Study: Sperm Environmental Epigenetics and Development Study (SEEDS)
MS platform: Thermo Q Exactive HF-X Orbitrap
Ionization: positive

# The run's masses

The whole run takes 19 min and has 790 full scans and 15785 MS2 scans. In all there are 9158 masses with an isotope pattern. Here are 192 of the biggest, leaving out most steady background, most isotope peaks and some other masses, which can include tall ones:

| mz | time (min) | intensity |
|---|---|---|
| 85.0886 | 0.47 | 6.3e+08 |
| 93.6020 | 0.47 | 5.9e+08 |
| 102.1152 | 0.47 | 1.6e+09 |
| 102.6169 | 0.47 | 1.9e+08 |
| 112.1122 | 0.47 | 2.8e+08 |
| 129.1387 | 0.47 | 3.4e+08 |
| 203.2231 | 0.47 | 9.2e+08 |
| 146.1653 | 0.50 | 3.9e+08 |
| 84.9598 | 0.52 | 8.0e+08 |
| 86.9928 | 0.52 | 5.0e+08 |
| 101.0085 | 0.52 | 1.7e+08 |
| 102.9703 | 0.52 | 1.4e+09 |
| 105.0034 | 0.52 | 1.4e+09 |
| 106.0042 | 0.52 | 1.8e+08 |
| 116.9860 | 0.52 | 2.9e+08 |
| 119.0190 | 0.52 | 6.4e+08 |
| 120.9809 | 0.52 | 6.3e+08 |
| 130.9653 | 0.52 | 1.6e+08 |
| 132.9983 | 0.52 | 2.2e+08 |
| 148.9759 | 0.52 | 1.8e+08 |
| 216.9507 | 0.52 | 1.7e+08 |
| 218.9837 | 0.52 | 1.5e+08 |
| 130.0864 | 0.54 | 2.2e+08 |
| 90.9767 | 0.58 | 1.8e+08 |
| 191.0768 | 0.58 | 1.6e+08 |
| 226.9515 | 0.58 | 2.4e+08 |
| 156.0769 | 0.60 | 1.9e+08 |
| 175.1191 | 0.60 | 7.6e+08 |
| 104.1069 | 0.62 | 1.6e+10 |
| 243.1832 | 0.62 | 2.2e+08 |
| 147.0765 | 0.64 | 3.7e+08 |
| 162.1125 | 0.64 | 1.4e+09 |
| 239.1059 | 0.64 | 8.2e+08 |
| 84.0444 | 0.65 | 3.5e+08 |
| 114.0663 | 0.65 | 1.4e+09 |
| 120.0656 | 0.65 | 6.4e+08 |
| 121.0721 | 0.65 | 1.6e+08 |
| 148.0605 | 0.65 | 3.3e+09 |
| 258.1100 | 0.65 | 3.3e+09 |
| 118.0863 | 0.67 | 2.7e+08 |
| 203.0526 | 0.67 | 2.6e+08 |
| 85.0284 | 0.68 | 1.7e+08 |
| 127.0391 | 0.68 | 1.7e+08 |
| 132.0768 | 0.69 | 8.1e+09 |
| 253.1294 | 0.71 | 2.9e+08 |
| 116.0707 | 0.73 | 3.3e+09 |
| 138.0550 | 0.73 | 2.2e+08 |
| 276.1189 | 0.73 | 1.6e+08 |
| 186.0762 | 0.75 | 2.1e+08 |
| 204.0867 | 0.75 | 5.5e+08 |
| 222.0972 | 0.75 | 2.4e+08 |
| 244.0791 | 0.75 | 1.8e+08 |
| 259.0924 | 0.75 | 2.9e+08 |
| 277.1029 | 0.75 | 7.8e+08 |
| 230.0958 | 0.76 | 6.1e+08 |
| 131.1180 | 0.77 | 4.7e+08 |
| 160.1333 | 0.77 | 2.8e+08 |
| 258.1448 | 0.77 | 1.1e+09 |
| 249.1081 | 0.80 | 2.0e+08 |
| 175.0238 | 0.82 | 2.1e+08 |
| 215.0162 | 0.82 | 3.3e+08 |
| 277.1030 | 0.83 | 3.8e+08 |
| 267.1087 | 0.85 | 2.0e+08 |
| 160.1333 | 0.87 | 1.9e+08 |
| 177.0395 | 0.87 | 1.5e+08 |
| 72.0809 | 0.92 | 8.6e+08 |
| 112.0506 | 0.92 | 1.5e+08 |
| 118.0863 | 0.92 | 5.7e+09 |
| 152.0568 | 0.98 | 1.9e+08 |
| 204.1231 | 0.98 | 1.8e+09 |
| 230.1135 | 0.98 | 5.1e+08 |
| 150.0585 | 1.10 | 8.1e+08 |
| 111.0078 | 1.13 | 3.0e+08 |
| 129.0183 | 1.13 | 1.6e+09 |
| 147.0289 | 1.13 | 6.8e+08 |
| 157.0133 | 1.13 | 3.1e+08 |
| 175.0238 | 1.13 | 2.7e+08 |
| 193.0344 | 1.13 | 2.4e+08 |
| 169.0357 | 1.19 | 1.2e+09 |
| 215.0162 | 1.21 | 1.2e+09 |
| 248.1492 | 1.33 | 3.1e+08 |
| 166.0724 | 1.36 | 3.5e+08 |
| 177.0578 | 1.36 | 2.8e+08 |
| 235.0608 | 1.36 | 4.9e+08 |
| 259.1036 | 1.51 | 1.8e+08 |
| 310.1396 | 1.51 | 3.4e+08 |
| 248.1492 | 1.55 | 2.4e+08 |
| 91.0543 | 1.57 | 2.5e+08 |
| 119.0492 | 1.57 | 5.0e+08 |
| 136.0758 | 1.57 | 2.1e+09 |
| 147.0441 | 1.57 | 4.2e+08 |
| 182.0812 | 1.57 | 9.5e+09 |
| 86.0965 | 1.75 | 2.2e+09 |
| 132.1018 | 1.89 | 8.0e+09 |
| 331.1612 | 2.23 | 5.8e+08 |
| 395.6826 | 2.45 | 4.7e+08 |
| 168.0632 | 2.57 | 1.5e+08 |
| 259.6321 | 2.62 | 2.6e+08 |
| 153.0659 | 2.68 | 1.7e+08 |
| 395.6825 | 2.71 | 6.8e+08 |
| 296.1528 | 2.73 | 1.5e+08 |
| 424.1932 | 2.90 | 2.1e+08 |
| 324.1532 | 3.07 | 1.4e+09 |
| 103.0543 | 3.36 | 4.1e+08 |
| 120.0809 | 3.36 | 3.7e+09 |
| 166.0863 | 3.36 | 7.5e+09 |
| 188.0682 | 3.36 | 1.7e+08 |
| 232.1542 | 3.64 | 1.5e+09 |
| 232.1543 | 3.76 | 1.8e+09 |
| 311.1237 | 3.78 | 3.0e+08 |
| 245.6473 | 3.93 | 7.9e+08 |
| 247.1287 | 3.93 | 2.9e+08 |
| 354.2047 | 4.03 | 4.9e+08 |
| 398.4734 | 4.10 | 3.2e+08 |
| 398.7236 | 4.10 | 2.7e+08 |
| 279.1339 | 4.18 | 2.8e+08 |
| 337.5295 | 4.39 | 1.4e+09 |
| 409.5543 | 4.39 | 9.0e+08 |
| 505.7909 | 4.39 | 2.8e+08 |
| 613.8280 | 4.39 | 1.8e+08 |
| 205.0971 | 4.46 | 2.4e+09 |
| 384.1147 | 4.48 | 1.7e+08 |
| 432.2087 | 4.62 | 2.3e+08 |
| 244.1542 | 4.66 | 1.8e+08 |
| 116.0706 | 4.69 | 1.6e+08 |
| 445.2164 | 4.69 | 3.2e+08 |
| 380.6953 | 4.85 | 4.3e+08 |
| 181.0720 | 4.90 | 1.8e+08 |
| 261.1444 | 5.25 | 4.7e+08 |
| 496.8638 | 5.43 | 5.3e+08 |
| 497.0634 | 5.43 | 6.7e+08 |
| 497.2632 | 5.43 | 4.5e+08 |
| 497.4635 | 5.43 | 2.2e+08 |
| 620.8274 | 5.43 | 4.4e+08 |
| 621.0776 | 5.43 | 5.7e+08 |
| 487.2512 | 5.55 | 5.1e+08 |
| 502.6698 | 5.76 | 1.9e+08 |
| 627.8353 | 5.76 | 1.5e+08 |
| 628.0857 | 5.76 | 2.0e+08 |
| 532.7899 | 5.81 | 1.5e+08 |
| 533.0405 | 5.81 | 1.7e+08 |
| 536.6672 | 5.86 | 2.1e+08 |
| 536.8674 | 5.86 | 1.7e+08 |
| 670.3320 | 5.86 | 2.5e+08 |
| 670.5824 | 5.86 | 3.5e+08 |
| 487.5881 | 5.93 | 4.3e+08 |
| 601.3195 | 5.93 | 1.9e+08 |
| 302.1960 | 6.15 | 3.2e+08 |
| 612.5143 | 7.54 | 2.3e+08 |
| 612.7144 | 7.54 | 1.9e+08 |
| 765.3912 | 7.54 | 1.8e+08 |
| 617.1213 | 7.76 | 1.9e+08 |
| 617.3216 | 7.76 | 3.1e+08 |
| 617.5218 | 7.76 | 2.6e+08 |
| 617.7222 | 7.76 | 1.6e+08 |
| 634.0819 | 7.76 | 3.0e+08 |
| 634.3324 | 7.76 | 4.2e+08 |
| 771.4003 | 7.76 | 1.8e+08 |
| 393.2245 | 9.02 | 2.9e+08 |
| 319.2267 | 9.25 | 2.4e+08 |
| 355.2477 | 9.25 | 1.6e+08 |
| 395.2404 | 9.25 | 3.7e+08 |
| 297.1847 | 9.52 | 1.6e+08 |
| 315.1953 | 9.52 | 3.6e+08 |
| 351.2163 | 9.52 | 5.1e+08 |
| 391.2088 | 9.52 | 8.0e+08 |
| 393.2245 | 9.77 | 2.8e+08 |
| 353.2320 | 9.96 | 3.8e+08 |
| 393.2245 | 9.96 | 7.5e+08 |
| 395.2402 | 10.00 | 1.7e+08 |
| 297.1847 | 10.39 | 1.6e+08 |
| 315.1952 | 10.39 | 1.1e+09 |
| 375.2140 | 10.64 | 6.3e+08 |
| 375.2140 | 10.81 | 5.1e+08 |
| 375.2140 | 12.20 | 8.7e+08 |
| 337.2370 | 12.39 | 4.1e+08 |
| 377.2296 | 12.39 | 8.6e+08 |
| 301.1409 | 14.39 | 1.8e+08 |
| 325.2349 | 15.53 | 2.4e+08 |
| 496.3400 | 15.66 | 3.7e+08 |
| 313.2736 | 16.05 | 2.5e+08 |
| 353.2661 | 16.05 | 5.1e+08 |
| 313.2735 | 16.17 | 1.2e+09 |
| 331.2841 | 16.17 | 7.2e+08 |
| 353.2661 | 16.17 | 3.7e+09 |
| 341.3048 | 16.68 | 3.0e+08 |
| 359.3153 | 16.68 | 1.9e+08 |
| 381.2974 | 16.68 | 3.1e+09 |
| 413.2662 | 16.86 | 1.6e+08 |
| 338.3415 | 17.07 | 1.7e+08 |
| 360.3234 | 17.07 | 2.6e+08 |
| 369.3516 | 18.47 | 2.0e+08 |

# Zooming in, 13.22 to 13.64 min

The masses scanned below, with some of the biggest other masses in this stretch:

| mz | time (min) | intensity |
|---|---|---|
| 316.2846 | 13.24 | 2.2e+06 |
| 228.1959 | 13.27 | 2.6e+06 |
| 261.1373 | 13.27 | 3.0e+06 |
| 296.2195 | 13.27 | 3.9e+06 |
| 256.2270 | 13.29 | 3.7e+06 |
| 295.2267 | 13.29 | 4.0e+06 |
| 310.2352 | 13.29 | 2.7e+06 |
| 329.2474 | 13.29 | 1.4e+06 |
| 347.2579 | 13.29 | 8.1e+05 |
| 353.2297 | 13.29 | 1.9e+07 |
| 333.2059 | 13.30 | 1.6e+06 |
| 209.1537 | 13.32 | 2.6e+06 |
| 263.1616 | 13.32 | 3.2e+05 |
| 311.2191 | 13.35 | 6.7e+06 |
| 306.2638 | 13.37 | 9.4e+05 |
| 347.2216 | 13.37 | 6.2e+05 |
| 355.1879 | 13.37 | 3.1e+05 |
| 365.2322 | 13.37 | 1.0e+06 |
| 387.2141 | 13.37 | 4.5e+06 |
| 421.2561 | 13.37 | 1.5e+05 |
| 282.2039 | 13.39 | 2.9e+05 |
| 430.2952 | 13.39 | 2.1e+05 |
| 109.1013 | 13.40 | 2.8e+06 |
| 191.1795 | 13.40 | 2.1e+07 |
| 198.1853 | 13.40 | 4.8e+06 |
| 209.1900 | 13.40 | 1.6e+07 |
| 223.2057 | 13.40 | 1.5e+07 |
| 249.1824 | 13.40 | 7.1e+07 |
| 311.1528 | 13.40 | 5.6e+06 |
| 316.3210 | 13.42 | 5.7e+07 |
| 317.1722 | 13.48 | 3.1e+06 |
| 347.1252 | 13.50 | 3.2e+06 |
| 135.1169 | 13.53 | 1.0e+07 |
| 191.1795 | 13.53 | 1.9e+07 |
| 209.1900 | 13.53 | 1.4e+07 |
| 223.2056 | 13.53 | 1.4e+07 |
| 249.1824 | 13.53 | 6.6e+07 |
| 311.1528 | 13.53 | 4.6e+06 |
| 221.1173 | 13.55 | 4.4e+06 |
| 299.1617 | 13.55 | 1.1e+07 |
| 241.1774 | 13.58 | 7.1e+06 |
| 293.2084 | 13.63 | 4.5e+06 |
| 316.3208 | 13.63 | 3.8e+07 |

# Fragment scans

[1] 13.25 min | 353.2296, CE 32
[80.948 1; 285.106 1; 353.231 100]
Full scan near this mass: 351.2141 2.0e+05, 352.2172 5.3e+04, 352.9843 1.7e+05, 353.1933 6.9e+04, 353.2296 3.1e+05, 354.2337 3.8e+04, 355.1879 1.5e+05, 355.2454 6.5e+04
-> Tentative composition C18H34NaO5+. A better scan would help confirm this.

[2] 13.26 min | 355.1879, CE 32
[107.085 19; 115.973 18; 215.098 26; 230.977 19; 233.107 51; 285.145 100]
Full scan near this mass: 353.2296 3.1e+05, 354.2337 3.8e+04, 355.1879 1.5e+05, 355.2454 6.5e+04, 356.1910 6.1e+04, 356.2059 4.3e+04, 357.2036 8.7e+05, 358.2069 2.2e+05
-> Tentative composition C20H28NaO4+. A better scan would help confirm this.

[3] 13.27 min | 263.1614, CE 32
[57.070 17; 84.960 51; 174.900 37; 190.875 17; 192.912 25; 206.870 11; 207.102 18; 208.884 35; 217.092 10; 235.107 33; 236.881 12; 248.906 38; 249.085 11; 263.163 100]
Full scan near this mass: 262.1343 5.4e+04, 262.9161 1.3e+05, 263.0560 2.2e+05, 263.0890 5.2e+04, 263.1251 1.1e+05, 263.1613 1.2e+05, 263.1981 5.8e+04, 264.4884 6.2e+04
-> Reads as inorganic or metal-containing ion. Estimated probability 0.80. The spectrum may be mixed.

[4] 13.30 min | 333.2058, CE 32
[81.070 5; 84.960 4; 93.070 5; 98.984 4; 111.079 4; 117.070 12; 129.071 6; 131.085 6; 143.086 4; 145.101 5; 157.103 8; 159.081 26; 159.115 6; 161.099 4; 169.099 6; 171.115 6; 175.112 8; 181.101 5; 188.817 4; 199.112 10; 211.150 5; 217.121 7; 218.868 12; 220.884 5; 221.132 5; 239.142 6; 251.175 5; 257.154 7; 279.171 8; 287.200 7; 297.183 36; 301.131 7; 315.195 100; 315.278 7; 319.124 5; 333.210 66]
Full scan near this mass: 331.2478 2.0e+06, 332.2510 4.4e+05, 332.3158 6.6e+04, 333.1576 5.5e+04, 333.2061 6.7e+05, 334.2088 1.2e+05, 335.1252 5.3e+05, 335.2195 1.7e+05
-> Mass differences fit H2O to 315.195. Low-mass fragments fit 131.085 C10H11+, 117.070 C9H9+, 81.070 C6H9+. Formula: undetermined. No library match.

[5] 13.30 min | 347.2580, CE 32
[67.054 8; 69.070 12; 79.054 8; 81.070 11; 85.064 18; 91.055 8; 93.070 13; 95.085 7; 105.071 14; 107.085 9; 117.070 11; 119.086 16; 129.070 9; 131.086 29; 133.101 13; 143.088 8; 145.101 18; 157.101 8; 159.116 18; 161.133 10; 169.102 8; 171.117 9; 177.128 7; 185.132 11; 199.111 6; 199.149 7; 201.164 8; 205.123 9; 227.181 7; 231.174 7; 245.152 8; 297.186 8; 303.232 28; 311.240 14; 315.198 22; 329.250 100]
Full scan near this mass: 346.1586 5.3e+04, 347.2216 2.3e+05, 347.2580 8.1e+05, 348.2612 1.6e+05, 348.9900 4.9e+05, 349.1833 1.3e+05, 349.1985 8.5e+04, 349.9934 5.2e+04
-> Low-mass fragments fit 171.117 C13H15+, 161.133 C12H17+, 157.101 C12H13+, 145.101 C11H13+, 133.101 C10H13+, 131.086 C10H11+, 129.070 C10H9+, 119.086 C9H11+, 117.070 C9H9+, 107.085 C8H11+, 95.085 C7H11+, 93.070 C7H9+, 91.055 C7H7+, 81.070 C6H9+, 79.054 C6H7+, 69.070 C5H9+, 67.054 C5H7+. Formula: undetermined. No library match.

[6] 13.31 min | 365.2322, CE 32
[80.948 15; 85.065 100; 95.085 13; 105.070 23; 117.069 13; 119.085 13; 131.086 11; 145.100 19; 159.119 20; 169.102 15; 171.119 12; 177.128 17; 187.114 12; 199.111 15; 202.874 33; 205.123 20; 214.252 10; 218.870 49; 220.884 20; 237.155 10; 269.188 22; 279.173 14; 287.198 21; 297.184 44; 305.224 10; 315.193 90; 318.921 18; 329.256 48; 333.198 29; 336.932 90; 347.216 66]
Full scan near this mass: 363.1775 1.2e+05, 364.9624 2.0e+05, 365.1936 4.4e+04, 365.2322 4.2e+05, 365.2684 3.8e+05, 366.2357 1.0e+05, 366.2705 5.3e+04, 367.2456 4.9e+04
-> The ion is C21H33O5+. Another ion of the same compound would help confirm this. The spectrum may be mixed.

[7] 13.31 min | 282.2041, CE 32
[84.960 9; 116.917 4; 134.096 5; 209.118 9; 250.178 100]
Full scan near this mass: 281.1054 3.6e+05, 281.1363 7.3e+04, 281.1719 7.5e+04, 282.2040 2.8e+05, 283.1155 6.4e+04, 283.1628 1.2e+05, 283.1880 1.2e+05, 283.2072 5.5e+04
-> Tentative composition C14H29NNaO3+. A better scan would help confirm this. Estimated probability 0.78.
Assigned peaks: 134.096 C9H12N+; 250.178 C13H25NNaO2+ (loss of CH4O)

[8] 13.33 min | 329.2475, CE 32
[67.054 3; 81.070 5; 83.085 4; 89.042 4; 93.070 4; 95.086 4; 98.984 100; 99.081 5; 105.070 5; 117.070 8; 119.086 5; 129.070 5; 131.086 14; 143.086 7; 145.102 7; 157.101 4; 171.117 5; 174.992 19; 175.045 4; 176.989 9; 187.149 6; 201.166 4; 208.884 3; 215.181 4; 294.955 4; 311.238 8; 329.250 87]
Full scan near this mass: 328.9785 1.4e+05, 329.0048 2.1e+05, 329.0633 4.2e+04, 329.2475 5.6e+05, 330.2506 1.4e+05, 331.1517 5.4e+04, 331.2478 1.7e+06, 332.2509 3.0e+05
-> Low-mass fragments fit 143.086 C11H11+, 131.086 C10H11+, 119.086 C9H11+, 117.070 C9H9+, 105.070 C8H9+, 81.070 C6H9+. Formula: undetermined. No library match.

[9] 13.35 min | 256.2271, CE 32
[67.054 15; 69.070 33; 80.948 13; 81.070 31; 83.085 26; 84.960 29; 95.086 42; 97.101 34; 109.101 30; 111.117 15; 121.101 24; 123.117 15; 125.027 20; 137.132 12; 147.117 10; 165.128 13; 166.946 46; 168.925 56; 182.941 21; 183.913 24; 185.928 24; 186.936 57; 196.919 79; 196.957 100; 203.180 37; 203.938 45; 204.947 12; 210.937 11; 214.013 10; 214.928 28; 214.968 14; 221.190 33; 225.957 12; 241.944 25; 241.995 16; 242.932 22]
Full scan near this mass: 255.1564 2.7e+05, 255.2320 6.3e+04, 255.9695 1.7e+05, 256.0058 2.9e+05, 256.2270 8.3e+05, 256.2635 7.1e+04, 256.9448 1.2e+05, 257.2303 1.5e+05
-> Tentative composition C15H30NO2+. Much of the strong signal is not assigned to this ion.

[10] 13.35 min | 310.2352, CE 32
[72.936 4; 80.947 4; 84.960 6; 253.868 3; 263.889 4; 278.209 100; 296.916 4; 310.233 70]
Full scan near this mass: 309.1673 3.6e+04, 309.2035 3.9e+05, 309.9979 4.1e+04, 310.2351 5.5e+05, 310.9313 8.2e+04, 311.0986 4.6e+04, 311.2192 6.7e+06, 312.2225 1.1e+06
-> Mass differences fit CH4O to 278.209. Formula candidates: C16H33NNaO3+, score 0.11. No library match.

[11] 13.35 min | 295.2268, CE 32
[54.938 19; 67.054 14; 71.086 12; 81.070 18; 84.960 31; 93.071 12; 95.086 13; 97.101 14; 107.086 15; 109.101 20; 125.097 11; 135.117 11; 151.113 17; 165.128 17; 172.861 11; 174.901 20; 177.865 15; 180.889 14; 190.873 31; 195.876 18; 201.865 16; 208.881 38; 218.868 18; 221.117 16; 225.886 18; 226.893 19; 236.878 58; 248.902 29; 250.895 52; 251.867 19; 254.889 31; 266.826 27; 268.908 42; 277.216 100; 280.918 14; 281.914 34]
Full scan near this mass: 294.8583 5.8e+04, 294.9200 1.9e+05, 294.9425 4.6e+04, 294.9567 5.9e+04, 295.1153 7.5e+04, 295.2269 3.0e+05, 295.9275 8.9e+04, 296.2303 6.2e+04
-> A weak lead: FA 18:2;O2, C18H32O4, [M+H-H2O]+. Much of the strong signal is not assigned to this ion. The spectrum may be mixed.

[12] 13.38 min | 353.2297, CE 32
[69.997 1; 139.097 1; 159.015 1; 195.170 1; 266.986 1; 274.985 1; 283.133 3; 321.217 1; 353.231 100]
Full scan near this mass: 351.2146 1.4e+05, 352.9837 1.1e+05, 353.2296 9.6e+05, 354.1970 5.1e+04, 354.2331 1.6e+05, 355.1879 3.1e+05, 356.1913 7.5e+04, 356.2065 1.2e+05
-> Tentative composition C18H34NaO5+. A better scan would help confirm this.

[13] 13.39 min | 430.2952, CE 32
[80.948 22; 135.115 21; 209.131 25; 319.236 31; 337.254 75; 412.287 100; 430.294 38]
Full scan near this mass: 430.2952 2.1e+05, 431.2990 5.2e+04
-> The ion is C26H40NO4+. A better scan would help confirm this.

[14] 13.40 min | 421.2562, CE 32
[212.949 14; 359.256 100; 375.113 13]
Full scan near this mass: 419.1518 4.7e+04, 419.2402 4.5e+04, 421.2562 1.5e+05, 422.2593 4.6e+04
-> Tentative composition C22H38NaO6+. Estimated probability 0.62.
Assigned peaks: 359.256 C21H36NaO3+ (loss of CH2O3)

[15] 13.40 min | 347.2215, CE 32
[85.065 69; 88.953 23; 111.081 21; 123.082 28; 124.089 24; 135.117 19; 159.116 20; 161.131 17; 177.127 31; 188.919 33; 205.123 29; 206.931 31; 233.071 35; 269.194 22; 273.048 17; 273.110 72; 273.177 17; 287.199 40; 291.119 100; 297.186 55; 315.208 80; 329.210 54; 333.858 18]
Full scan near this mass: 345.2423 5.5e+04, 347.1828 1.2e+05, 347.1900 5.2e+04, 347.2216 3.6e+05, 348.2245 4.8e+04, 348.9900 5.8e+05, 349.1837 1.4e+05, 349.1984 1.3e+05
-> Appears at about the same time as scan 6, and the two masses fit one molecule, C21H32O5, as [M+H]+ there and [M+H-H2O]+ here. That would make the ion C21H31O4+.

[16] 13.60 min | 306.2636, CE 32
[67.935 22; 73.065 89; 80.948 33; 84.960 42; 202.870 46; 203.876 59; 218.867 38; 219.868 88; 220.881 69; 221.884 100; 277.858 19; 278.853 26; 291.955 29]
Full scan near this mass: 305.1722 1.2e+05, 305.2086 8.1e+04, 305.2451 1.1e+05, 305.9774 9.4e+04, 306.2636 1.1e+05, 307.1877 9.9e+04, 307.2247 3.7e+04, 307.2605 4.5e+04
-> Tentative composition C16H36NO4+. Another ion of the same compound would help confirm this. Much of the strong signal is not assigned to this ion.

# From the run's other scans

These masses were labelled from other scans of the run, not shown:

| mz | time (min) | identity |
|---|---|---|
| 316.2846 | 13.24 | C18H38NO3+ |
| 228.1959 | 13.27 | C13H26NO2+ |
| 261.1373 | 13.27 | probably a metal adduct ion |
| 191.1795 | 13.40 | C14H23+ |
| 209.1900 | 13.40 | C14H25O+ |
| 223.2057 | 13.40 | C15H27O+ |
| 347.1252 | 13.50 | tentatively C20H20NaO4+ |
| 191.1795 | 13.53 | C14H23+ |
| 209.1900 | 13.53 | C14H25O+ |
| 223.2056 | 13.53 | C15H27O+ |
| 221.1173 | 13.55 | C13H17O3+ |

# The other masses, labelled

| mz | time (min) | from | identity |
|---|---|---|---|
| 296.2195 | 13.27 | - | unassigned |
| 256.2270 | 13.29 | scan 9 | tentatively C15H30NO2+ (the spectrum may be mixed) |
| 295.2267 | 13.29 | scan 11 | tentatively FA 18:2;O2, C18H32O4 [M+H-H2O]+ (the spectrum may be mixed) |
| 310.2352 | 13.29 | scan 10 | unassigned |
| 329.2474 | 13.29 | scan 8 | unassigned |
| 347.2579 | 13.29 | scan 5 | unassigned |
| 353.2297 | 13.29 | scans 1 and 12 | tentatively C18H34NaO5+ |
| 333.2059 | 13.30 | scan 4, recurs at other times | unassigned (perhaps background, or a peak's tail) |
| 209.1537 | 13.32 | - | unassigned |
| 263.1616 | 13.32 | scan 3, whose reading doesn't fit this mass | unassigned |
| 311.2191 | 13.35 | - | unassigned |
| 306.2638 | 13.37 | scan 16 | tentatively C16H36NO4+ (the spectrum may be mixed) |
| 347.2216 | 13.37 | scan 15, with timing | probably [M+H-H2O]+ of the molecule that gives 365.2322 (C21H32O5) |
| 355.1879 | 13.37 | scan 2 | tentatively C20H28NaO4+ |
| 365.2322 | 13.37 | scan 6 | probably C21H33O5+ (the spectrum may be mixed), which with 387.2141 and 347.2216 fits [M+H]+ of C21H32O5 |
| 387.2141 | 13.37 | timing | probably [M+Na]+ of the molecule that gives 365.2322 (C21H32O5) |
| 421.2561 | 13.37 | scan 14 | tentatively C22H38NaO6+ |
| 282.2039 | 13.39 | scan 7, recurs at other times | tentatively C14H29NNaO3+ (perhaps background, or a peak's tail) |
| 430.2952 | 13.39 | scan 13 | probably C26H40NO4+ |
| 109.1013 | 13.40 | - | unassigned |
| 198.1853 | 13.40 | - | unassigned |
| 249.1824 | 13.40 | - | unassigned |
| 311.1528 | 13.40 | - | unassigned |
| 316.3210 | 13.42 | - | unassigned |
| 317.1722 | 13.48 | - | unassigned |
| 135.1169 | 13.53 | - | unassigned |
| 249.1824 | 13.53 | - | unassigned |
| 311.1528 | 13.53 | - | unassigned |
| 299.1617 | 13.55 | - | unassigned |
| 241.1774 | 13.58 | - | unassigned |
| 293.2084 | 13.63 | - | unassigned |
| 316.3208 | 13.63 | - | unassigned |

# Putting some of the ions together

- At 13.37 min, 3 masses probably come from one molecule, C21H32O5: 365.2322 [M+H]+, 387.2141 [M+Na]+ and 347.2216 [M+H-H2O]+.